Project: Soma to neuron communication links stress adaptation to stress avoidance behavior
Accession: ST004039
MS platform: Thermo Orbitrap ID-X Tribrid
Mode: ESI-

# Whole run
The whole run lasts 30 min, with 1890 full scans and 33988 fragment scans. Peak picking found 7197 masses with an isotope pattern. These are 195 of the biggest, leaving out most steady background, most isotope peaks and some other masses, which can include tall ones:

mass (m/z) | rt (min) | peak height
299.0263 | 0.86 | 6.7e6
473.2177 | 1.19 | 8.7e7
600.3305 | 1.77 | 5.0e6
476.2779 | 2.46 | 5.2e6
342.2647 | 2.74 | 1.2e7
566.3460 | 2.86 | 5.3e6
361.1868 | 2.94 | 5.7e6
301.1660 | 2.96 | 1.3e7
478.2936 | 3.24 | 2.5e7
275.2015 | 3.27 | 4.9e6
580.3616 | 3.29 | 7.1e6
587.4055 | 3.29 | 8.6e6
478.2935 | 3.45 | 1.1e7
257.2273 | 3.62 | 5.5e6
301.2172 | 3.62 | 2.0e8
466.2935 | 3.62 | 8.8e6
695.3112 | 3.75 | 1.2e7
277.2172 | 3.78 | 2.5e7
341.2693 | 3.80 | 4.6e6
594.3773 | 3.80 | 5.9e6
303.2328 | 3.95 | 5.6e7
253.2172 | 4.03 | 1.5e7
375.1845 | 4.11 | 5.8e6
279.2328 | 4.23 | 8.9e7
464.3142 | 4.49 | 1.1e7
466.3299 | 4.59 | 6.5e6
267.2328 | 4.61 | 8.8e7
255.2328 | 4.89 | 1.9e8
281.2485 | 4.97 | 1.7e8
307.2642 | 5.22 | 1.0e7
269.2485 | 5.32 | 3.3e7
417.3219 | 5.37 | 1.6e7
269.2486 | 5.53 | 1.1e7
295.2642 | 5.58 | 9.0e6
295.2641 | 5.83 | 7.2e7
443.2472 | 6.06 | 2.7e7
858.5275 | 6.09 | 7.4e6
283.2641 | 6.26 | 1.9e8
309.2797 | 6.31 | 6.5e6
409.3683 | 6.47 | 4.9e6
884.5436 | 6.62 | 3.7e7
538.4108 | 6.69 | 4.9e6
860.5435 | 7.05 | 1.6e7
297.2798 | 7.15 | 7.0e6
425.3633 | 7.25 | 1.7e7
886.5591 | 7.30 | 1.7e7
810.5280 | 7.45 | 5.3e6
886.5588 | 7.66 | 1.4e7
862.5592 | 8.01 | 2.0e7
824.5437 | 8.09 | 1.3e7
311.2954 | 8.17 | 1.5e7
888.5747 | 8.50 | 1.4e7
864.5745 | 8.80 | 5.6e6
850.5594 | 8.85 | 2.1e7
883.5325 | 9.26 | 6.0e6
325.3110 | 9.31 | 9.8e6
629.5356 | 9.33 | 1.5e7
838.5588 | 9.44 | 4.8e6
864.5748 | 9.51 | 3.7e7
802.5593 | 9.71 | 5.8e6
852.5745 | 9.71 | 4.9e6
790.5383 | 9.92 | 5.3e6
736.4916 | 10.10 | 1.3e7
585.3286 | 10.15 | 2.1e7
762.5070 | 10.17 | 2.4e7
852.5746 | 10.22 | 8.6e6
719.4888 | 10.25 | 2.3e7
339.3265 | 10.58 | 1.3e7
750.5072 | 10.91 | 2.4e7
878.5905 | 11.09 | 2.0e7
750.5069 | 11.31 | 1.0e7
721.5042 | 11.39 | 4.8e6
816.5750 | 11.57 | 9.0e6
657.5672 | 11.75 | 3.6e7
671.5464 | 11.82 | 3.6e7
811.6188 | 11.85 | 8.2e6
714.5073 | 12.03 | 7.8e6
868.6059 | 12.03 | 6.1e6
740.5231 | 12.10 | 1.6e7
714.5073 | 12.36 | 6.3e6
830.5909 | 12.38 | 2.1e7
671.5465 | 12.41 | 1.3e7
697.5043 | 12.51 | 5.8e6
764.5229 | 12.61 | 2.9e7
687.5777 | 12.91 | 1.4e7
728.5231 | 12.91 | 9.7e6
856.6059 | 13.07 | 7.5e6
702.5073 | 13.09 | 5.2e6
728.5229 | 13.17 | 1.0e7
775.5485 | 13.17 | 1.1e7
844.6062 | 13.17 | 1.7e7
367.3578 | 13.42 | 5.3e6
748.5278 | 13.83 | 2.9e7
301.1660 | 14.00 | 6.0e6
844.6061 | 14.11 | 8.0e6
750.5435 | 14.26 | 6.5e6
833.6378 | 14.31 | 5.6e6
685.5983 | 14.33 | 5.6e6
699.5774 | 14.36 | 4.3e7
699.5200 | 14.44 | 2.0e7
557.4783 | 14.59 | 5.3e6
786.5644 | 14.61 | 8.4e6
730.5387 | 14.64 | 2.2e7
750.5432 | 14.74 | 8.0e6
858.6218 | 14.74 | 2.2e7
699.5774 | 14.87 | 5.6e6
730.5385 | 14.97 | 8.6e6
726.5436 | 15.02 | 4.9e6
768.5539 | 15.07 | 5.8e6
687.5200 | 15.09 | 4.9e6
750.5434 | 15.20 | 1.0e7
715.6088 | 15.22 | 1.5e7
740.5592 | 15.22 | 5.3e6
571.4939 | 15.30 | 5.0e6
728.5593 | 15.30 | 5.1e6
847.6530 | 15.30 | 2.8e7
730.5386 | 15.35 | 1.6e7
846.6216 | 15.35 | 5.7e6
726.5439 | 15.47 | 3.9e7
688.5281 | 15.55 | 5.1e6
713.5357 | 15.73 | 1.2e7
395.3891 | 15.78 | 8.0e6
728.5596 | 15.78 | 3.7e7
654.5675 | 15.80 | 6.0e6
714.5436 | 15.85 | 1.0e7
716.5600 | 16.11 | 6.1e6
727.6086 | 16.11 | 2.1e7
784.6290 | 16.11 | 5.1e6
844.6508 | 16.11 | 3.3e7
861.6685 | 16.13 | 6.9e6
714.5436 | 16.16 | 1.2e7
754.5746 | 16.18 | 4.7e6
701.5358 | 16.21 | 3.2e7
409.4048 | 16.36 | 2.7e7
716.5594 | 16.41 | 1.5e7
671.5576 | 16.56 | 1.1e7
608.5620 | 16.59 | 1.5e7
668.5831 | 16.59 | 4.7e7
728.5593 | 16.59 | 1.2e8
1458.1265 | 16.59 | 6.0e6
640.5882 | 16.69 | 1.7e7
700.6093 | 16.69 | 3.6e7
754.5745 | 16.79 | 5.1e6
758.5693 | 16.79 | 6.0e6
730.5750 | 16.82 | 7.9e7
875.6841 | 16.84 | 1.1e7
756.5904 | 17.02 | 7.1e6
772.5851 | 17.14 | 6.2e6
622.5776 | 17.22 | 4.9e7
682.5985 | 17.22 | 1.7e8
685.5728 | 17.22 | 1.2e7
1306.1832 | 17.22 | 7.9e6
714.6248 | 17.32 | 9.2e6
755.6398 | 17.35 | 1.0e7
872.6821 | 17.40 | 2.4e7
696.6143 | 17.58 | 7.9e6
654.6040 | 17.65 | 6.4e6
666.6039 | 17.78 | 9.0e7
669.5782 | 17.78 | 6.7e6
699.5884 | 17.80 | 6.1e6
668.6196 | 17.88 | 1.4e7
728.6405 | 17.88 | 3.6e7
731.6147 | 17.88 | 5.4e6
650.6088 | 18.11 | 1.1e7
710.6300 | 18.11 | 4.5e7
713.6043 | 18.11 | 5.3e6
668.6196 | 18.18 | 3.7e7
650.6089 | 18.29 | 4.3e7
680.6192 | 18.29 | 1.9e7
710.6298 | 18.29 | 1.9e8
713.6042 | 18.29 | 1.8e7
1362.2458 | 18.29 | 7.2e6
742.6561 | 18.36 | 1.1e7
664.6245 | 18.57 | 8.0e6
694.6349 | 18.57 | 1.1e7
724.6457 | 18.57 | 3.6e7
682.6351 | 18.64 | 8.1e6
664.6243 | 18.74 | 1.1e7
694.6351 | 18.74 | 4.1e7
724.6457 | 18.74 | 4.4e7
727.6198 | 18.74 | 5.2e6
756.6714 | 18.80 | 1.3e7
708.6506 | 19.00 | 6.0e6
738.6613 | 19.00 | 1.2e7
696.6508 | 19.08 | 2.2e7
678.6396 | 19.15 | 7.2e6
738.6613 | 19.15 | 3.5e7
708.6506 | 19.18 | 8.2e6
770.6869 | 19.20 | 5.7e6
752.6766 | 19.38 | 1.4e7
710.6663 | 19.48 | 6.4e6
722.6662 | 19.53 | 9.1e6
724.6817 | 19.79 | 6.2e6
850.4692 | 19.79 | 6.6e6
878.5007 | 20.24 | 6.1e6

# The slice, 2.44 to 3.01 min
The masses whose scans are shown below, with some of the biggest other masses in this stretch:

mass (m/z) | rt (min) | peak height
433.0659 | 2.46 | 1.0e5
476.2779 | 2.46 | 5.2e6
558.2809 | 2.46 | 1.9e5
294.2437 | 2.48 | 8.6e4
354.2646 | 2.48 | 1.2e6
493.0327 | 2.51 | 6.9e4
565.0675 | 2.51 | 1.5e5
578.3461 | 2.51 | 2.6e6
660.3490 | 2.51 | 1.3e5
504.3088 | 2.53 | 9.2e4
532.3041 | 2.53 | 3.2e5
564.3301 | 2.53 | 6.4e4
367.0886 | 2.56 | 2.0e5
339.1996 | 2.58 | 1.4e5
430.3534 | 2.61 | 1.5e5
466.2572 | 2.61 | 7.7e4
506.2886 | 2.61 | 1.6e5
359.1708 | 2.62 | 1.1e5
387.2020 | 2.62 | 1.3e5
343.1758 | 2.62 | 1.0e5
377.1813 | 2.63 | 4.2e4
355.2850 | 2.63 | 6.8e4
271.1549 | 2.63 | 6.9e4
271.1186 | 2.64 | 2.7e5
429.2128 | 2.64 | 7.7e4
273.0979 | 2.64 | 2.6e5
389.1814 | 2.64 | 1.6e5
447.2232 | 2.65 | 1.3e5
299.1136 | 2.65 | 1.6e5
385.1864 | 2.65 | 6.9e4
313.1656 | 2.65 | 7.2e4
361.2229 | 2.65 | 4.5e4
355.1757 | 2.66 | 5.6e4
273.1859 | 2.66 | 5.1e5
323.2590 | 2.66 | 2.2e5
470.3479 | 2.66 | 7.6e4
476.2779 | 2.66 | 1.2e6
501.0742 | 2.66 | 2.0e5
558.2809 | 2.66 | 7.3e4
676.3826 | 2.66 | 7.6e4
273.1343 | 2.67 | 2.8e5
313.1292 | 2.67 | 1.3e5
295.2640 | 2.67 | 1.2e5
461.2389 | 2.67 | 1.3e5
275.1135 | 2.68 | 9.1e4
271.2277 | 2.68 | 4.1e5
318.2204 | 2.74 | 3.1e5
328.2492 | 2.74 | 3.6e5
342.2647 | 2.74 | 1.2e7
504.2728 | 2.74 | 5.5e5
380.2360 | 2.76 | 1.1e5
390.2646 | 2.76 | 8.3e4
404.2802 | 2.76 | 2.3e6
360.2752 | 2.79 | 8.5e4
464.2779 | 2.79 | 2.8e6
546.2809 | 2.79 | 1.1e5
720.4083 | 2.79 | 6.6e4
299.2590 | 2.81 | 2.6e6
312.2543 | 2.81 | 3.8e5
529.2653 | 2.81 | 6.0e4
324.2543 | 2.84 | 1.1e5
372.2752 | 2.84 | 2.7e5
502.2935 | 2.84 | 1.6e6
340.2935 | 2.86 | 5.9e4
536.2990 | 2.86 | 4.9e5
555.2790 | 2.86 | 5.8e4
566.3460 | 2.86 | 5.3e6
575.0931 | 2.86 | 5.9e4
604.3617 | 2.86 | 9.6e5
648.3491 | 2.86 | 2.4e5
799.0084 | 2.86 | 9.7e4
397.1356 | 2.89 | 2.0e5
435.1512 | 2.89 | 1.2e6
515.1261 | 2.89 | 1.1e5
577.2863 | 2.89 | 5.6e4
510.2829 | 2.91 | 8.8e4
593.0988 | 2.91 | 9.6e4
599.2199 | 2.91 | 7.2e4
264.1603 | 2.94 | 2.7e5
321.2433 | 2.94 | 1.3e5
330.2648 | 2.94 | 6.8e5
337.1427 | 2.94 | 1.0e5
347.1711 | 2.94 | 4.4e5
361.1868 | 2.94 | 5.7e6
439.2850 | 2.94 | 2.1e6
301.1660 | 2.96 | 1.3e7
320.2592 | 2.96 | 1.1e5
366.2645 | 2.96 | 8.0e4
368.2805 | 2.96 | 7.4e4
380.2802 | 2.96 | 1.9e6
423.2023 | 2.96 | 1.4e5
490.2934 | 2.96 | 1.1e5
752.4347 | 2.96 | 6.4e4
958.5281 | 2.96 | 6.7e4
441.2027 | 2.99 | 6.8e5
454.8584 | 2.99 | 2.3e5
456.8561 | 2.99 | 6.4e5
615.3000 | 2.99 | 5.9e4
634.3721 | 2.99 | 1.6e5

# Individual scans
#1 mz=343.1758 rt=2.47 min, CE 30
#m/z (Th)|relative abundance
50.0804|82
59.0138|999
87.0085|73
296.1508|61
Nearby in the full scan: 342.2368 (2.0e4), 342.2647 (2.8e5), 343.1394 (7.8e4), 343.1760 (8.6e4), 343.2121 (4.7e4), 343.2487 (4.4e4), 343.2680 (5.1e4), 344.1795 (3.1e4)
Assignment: Fragment formulas: 87.0085 C3H3O3-, 59.0138 C2H3O2-. Composition C17H27O7-; not identified further. Estimated probability 0.97.

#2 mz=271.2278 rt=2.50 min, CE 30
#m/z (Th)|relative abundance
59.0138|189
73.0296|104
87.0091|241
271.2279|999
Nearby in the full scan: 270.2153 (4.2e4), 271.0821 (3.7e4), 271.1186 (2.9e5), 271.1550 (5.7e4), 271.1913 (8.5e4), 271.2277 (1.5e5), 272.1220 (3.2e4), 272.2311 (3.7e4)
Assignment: Composition C16H31O3-; not identified further. This scan alone may not settle the call. Estimated probability 0.97. The spectrum may be mixed.

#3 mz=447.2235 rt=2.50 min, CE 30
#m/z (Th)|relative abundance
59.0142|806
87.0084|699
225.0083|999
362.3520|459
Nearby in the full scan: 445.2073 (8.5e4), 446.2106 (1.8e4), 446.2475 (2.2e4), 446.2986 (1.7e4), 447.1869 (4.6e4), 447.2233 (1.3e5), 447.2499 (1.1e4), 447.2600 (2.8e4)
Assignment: Composition C21H35O10-; not identified further. Estimated probability 0.95.

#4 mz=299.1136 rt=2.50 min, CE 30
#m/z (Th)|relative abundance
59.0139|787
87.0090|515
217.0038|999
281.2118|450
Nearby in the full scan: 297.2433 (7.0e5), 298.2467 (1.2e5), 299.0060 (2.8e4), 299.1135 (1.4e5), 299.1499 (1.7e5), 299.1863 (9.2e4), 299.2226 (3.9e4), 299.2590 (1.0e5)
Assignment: Tentative composition C14H19O7-. Another ion of the same compound would help confirm this. The spectrum may be mixed.

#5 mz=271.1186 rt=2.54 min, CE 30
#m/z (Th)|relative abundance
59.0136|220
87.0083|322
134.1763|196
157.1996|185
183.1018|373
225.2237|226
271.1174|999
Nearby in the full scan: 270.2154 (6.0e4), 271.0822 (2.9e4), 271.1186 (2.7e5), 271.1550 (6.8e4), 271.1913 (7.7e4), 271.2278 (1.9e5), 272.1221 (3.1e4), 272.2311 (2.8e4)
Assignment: Composition C13H19O6-; not identified further. This scan alone may not settle the call. Estimated probability 0.97. The spectrum may be mixed.

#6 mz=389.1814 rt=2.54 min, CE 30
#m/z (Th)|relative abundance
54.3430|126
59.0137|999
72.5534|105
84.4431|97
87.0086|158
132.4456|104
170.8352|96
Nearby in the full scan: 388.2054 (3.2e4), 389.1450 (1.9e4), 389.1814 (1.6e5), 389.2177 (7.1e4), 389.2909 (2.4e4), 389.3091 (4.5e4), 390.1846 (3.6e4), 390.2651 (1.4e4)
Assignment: Composition C18H29O9-; not identified further. Estimated probability 0.91. The spectrum may be mixed.

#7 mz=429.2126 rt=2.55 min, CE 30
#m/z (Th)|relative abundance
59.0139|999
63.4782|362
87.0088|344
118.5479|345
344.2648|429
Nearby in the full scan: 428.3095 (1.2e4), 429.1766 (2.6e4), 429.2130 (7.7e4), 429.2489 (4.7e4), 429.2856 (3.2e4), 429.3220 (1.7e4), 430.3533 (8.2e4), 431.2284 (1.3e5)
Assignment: Fragment formulas: 87.0088 C3H3O3-, 59.0139 C2H3O2-. Tentative composition C21H33O9-. Estimated probability 0.64. The spectrum may be mixed.

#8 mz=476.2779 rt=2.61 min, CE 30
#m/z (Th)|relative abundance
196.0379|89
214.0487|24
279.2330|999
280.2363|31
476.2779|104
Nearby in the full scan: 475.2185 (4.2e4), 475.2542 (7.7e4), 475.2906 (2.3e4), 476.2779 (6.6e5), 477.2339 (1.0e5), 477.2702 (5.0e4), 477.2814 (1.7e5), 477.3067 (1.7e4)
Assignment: Peaks explained: 279.2330 C18H31O2-, 196.0379 C5H11NO5P-. LPE 18:2, C23H44NO7P, [M-H]-; lysophosphatidylethanolamine by its class-specific fragments.

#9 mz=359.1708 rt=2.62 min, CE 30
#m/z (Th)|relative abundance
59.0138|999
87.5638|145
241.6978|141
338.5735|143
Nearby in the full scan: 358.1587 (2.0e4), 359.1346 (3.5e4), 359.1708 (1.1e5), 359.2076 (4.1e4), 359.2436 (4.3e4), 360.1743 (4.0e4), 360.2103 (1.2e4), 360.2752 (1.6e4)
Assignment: Composition C17H27O8-; not identified further. This scan alone may not settle the call. Estimated probability 0.97. The spectrum may be mixed.

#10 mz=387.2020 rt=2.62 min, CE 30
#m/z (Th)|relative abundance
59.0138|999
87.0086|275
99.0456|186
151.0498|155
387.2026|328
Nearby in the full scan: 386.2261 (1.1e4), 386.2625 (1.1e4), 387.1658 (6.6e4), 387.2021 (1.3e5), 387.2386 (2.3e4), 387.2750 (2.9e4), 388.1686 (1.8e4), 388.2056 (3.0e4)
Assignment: Assigned ions: 99.0456 C5H7O2-, 87.0086 C3H3O3-, 59.0138 C2H3O2-. Composition C19H31O8-; not identified further. Estimated probability 0.99.

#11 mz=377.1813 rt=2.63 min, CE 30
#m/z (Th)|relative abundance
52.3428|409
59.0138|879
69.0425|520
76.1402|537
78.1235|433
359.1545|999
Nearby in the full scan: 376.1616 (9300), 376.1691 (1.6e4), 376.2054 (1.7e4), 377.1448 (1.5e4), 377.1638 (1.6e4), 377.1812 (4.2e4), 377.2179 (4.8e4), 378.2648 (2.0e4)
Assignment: Tentative composition C17H29O9-. This scan alone may not settle the call. Much of the strong signal is not assigned to this ion. The spectrum may be mixed.

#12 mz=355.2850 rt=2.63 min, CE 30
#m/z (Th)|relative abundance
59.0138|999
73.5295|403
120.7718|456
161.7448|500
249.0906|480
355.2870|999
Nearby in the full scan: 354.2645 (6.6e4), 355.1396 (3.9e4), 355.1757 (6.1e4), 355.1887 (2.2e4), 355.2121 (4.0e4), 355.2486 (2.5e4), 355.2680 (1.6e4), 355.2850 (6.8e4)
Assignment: Composition C21H39O4-; not identified further. This scan alone may not settle the call. The spectrum may be mixed.

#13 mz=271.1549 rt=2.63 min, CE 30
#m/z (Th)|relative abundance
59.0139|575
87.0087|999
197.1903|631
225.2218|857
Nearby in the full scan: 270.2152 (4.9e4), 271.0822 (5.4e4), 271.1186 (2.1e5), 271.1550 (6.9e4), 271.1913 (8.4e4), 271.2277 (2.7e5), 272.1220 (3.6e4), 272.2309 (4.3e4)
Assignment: Peaks explained: 87.0087 C3H3O3-, 59.0139 C2H3O2-. Tentative composition C14H23O5-. Estimated probability 0.85. The spectrum may be mixed.

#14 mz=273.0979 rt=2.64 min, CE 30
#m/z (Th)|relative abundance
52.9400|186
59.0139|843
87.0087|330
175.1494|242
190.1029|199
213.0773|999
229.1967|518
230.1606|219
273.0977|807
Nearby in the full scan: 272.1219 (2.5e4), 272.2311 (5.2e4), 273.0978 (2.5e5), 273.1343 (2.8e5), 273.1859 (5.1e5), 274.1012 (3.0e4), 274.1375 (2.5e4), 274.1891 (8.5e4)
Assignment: Neutral losses: C2H4O2 to 213.0773. Composition C12H17O7-; not identified further. This scan alone may not settle the call. Estimated probability 0.97. The spectrum may be mixed.

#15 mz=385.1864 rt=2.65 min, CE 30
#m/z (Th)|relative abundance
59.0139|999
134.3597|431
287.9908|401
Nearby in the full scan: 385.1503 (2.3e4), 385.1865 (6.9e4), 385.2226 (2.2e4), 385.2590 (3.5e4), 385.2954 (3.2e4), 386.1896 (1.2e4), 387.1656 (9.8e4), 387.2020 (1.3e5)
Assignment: Composition C19H29O8-; not identified further. This scan alone may not settle the call. Estimated probability 0.95. The spectrum may be mixed.

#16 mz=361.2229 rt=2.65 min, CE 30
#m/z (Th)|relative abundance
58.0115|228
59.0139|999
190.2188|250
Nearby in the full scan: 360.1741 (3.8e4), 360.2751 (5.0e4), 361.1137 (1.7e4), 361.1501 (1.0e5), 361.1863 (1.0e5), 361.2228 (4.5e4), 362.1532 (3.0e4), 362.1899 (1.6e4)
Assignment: Tentative composition C18H33O7-. Estimated probability 0.89. The spectrum may be mixed.

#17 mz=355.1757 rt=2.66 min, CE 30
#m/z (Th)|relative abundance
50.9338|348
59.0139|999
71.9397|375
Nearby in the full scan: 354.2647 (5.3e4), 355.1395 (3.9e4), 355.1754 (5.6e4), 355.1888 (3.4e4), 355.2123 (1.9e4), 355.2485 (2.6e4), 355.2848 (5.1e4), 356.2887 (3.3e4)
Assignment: Tentative composition C18H27O7-. Estimated probability 0.72. The spectrum may be mixed.

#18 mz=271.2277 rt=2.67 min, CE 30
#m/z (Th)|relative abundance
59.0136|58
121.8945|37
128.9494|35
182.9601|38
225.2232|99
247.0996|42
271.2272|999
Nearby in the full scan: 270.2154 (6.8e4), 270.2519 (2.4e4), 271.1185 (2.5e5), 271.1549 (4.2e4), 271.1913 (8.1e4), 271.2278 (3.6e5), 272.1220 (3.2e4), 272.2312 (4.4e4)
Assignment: Fragment formulas: 225.2232 C15H29O-, 59.0136 C2H3O2-. Composition C16H31O3-; not identified further. Estimated probability 0.92.

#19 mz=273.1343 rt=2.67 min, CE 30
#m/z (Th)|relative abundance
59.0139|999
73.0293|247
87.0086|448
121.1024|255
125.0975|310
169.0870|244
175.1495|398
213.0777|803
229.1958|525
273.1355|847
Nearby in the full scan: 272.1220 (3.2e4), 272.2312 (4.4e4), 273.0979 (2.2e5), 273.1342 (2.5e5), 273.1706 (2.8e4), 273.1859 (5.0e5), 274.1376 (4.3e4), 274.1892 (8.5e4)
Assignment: Assigned product ions: 213.0777 C10H13O5-, 59.0139 C2H3O2-. Tentative composition C13H21O6-. Estimated probability 0.74. The spectrum may be mixed.

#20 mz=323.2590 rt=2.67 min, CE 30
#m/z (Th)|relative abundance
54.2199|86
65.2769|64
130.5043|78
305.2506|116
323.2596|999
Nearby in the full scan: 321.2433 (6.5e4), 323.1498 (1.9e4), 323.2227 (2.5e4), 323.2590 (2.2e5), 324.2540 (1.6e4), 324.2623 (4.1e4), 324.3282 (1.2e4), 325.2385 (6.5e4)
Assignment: Tentative composition C20H35O3-. This scan alone may not settle the call.

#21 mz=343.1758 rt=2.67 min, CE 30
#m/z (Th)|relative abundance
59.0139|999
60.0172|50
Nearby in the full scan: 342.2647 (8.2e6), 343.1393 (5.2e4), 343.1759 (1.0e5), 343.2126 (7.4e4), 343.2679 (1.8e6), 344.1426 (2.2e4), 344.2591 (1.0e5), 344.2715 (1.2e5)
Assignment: Composition C17H27O7-; not identified further. This scan alone may not settle the call. Estimated probability 0.92. The spectrum may be mixed.

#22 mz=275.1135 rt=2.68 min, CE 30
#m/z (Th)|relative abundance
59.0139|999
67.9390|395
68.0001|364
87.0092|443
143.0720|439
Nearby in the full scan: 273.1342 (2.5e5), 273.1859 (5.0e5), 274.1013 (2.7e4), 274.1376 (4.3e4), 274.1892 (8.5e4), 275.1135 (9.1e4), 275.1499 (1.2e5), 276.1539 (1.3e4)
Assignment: Fragments: 143.0720 C7H11O3-, 87.0092 C3H3O3-, 59.0139 C2H3O2-. Composition C12H19O7-; not identified further. Estimated probability 0.95.

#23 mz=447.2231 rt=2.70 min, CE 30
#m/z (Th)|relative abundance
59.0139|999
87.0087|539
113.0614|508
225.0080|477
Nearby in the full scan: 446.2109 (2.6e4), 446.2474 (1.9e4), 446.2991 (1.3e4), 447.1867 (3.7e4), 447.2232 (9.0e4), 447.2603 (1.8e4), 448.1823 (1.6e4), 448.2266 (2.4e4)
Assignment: Peaks explained: 113.0614 C6H9O2-, 87.0087 C3H3O3-, 59.0139 C2H3O2-. Composition C21H35O10-; not identified further. Estimated probability 0.91.

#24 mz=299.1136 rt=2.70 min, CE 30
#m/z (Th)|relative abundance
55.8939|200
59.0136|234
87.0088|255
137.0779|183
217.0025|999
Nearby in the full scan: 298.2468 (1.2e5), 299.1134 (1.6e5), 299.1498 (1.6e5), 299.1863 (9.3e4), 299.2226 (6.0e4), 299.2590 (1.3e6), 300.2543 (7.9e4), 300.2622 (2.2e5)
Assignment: Tentative composition C14H19O7-. This scan alone may not settle the call. The spectrum may be mixed.

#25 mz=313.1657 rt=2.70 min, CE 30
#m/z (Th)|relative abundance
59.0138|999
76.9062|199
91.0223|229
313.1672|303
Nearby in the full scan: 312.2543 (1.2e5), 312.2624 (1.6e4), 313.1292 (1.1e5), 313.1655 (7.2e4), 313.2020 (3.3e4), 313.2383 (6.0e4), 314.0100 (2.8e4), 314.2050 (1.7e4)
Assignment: Composition C16H25O6-; not identified further. This scan alone may not settle the call. Estimated probability 0.90. The spectrum may be mixed.

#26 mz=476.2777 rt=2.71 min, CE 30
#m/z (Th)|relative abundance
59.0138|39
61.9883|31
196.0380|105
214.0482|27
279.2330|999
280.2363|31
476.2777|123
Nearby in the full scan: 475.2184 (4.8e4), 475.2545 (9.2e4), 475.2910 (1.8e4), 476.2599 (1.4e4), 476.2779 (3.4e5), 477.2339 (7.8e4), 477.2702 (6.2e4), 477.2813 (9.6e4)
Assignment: Fragments: 279.2330 C18H31O2-, 196.0380 C5H11NO5P-. Fragments are those of a lysophosphatidylethanolamine. Mass fits LPE 18:2, C23H44NO7P, as [M-H]-. The chain is known only by its carbons and double bonds.

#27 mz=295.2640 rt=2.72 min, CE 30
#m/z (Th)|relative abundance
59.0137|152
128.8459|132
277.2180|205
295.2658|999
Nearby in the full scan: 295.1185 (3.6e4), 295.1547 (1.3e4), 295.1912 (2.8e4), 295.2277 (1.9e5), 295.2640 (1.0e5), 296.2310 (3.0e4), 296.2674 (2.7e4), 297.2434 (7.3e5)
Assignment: Composition C19H35O2-; not identified further. This scan alone may not settle the call. The spectrum may be mixed.

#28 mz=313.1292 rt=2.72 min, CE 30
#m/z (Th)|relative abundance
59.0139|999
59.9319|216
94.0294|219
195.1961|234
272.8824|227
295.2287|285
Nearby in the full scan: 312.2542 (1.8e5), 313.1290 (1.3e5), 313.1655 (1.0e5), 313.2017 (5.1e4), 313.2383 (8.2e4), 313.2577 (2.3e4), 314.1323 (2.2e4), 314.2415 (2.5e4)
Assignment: Tentative composition C15H21O7-. This scan alone may not settle the call. The spectrum may be mixed.

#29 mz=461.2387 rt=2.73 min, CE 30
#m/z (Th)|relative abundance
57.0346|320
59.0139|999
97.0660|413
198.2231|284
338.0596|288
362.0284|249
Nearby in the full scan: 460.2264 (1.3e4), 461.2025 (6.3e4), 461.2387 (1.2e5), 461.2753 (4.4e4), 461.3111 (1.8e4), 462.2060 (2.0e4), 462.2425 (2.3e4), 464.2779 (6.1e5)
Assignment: Assigned ions: 97.0660 C6H9O-, 59.0139 C2H3O2-, 57.0346 C3H5O-. Tentative composition C22H37O10-. Estimated probability 0.62. The spectrum may be mixed.

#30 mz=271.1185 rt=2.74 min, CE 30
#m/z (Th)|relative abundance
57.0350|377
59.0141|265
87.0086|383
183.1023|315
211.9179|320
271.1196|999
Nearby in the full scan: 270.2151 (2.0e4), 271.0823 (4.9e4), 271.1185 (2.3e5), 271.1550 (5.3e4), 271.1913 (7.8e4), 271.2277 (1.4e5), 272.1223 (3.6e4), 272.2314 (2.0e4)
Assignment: Composition C13H19O6-; not identified further. This scan alone may not settle the call. Estimated probability 0.97. The spectrum may be mixed.

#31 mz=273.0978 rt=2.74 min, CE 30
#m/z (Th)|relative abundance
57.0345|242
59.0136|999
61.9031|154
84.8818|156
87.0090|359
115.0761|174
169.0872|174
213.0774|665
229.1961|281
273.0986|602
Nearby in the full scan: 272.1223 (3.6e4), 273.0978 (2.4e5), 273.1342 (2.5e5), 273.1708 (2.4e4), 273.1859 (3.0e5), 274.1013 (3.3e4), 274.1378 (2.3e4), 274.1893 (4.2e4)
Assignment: Peaks explained: 213.0774 C10H13O5-, 169.0872 C9H13O3-, 115.0761 C6H11O2-, 87.0090 C3H3O3-, 59.0136 C2H3O2-, 57.0345 C3H5O-. Composition C12H17O7-; not identified further. Estimated probability 0.99.

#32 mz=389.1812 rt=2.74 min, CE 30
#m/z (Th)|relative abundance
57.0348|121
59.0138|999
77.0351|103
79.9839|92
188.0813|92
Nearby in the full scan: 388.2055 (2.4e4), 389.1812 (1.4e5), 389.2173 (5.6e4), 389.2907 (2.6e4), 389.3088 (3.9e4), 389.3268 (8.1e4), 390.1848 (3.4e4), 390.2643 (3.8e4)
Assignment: Peaks explained: 59.0138 C2H3O2-, 57.0348 C3H5O-. Composition C18H29O9-; not identified further. Estimated probability 0.96.

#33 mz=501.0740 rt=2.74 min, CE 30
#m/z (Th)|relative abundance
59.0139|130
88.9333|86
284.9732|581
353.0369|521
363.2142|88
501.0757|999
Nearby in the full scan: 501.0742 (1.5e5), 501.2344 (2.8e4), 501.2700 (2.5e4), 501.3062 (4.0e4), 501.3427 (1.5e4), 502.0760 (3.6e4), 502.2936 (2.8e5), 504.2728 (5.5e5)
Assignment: Reads as metal adduct ion. Estimated probability 0.55.

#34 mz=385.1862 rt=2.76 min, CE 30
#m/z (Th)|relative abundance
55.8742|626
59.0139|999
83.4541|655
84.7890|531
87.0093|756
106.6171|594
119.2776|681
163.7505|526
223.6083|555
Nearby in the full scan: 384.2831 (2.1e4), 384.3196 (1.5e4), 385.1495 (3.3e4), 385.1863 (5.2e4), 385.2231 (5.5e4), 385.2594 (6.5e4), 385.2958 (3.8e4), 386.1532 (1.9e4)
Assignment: Composition C19H29O8-; not identified further. Much of the strong signal is not assigned to this ion. The spectrum may be mixed.

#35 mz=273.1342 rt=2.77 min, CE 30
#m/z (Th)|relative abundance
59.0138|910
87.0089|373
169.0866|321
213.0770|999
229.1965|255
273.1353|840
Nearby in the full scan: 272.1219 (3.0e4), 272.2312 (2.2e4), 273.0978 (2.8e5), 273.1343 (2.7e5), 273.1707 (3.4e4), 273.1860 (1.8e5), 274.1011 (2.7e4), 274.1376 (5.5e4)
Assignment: Fragments: 213.0770 C10H13O5-, 87.0089 C3H3O3-, 59.0138 C2H3O2-. Tentative composition C13H21O6-. Estimated probability 0.74. The spectrum may be mixed.

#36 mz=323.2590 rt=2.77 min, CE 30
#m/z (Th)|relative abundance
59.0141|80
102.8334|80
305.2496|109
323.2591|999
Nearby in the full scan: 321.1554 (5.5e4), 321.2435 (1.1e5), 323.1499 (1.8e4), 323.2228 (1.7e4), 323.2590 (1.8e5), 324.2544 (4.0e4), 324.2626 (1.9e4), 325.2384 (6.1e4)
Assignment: Neutral losses: H2O to 305.2496. Tentative composition C20H35O3-. This scan alone may not settle the call.

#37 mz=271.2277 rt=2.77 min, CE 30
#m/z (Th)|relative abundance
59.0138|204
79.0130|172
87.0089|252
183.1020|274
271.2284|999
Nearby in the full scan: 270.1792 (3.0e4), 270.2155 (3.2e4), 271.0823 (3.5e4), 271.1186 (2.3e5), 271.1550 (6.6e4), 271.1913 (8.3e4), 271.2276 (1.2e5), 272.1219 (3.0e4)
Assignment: Tentative composition C16H31O3-. Estimated probability 0.71. The spectrum may be mixed.

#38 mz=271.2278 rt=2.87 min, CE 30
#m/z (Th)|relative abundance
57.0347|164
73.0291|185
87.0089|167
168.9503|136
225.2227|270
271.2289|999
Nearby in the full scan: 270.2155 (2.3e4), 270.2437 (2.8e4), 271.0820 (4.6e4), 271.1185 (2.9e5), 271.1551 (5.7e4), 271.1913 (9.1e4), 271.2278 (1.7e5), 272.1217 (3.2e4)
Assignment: Composition C16H31O3-; not identified further. Estimated probability 0.97.

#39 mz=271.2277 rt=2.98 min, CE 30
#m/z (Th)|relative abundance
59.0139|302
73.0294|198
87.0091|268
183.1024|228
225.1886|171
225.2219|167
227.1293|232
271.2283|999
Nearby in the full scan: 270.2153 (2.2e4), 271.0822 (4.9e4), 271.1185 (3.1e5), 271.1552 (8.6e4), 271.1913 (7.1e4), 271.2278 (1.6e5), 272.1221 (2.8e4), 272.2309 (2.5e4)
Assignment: Fragment formulas: 87.0091 C3H3O3-, 59.0139 C2H3O2-. Composition C16H31O3-; not identified further. Estimated probability 0.98.

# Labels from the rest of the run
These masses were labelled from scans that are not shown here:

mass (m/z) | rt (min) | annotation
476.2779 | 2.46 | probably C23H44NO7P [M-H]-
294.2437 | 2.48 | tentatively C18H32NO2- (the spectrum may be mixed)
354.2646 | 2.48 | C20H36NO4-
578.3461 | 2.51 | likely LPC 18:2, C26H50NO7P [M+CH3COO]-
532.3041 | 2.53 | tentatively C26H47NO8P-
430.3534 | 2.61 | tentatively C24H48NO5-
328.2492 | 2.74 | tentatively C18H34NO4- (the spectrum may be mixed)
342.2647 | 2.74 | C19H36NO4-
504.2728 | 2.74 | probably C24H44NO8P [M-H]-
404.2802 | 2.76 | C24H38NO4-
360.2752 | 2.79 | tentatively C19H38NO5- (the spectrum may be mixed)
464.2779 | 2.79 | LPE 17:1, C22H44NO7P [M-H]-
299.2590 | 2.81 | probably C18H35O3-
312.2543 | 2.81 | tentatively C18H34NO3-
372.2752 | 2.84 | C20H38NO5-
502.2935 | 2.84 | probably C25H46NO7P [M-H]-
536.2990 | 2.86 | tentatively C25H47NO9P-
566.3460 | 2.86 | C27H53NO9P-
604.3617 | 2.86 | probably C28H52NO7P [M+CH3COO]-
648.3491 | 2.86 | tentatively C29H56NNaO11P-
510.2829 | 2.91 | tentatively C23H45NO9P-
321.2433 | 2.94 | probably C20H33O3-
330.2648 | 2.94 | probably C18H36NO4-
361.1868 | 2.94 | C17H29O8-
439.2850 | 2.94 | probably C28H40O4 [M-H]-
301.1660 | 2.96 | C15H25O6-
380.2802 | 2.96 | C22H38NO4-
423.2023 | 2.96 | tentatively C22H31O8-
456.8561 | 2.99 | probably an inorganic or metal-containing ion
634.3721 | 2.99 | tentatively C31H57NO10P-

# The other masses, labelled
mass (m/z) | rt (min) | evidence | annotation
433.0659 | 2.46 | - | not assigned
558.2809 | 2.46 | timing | probably [M-H+CH3COONa]- of the molecule that gives 476.2779 (C23H44NO7P)
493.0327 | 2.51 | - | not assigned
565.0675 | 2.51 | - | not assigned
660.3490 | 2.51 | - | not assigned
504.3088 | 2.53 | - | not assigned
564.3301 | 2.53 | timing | probably [M+HCOO]- of the molecule that gives 578.3461 (likely LPC 18:2)
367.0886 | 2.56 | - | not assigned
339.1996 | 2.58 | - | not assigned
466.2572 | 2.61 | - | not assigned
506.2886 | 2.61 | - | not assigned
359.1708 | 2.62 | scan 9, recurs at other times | probably C17H27O8- (the spectrum may be mixed) (perhaps background, or a peak's tail)
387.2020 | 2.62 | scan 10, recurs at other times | C19H31O8- (perhaps background, or a peak's tail)
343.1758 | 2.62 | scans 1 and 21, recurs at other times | C17H27O7- (perhaps background, or a peak's tail)
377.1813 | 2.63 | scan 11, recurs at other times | tentatively C17H29O9- (the spectrum may be mixed) (perhaps background, or a peak's tail)
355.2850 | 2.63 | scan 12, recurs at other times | probably C21H39O4- (the spectrum may be mixed) (perhaps background, or a peak's tail)
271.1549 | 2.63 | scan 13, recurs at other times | tentatively C14H23O5- (the spectrum may be mixed) (perhaps background, or a peak's tail)
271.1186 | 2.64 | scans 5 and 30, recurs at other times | probably C13H19O6- (the spectrum may be mixed) (perhaps background, or a peak's tail)
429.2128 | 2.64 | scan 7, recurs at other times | tentatively C21H33O9- (the spectrum may be mixed) (perhaps background, or a peak's tail)
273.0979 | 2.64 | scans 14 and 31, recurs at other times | probably C12H17O7- (the spectrum may be mixed) (perhaps background, or a peak's tail)
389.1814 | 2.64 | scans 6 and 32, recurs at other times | C18H29O9- (the spectrum may be mixed) (perhaps background, or a peak's tail)
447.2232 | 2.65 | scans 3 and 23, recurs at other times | C21H35O10- (perhaps background, or a peak's tail)
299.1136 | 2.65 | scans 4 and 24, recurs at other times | tentatively C14H19O7- (the spectrum may be mixed) (perhaps background, or a peak's tail)
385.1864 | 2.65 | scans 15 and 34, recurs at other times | probably C19H29O8- (the spectrum may be mixed) (perhaps background, or a peak's tail)
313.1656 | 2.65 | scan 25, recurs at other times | probably C16H25O6- (the spectrum may be mixed) (perhaps background, or a peak's tail)
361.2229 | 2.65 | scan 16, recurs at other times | tentatively C18H33O7- (the spectrum may be mixed) (perhaps background, or a peak's tail)
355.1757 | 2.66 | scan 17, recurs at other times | tentatively C18H27O7- (the spectrum may be mixed) (perhaps background, or a peak's tail)
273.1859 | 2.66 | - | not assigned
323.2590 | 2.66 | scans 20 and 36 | tentatively C20H35O3-
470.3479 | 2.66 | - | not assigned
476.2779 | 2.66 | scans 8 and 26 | LPE 18:2, C23H44NO7P [M-H]-
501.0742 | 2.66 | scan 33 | probably a metal adduct ion
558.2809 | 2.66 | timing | probably [M-H+CH3COONa]- of the molecule that gives 476.2779 (LPE 18:2)
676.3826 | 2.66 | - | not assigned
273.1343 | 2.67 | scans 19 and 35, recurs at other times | tentatively C13H21O6- (the spectrum may be mixed) (perhaps background, or a peak's tail)
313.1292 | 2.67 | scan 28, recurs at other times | tentatively C15H21O7- (the spectrum may be mixed) (perhaps background, or a peak's tail)
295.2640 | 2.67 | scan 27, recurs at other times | probably C19H35O2- (the spectrum may be mixed) (perhaps background, or a peak's tail)
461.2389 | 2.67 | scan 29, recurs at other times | tentatively C22H37O10- (the spectrum may be mixed) (perhaps background, or a peak's tail)
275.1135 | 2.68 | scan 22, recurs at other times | C12H19O7- (perhaps background, or a peak's tail)
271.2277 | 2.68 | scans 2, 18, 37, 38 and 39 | probably C16H31O3- (the spectrum may be mixed)
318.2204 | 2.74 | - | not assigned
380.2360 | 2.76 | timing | probably [M+Cl]- of the molecule that gives 404.2802 (C22H35NO2)
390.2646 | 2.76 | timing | probably [M+HCOO]- of the molecule that gives 404.2802 (C22H35NO2)
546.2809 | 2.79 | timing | probably [M-H+CH3COONa]- of the molecule that gives 464.2779 (LPE 17:1)
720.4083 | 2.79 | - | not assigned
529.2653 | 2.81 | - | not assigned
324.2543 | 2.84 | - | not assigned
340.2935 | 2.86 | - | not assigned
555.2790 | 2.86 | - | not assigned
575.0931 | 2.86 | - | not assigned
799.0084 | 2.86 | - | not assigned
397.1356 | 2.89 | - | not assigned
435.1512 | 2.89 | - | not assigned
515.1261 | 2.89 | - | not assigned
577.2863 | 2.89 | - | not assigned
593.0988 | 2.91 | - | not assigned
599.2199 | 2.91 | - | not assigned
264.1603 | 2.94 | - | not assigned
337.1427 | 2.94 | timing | probably [M+Cl]- of the molecule that gives 301.1660 (C15H26O6)
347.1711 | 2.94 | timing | probably [M+HCOO]- of the molecule that gives 301.1660 (C15H26O6)
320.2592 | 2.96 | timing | probably [M-H]- of the molecule that gives 380.2802 (C20H35NO2)
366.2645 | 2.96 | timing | probably [M+HCOO]- of the molecule that gives 380.2802 (C20H35NO2)
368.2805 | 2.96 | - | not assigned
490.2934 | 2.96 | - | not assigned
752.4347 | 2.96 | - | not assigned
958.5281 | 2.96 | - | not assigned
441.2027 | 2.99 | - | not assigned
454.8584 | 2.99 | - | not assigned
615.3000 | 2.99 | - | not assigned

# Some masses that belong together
- At 2.46 min, 2 masses probably come from one molecule, C23H44NO7P: 476.2779 [M-H]- and 558.2809 [M-H+CH3COONa]-.
- At 2.51 min, 2 masses probably come from one molecule, likely LPC 18:2 (C26H50NO7P): 578.3461 [M+CH3COO]- and 564.3301 [M+HCOO]-.
- At 2.66 min, 2 masses probably come from one molecule, LPE 18:2 (C23H44NO7P): 476.2779 [M-H]- and 558.2809 [M-H+CH3COONa]-.
- At 2.76 min, 3 masses probably come from one molecule, C22H35NO2: 404.2802 [M+CH3COO]-, 390.2646 [M+HCOO]- and 380.2360 [M+Cl]-.
- At 2.79 min, 2 masses probably come from one molecule, LPE 17:1 (C22H44NO7P): 464.2779 [M-H]- and 546.2809 [M-H+CH3COONa]-.
- At 2.96 min, 3 masses probably come from one molecule, C15H26O6: 301.1660 [M-H]-, 347.1711 [M+HCOO]- and 337.1427 [M+Cl]-.
- At 2.96 min, 3 masses probably come from one molecule, C20H35NO2: 380.2802 [M+CH3COO]-, 320.2592 [M-H]- and 366.2645 [M+HCOO]-.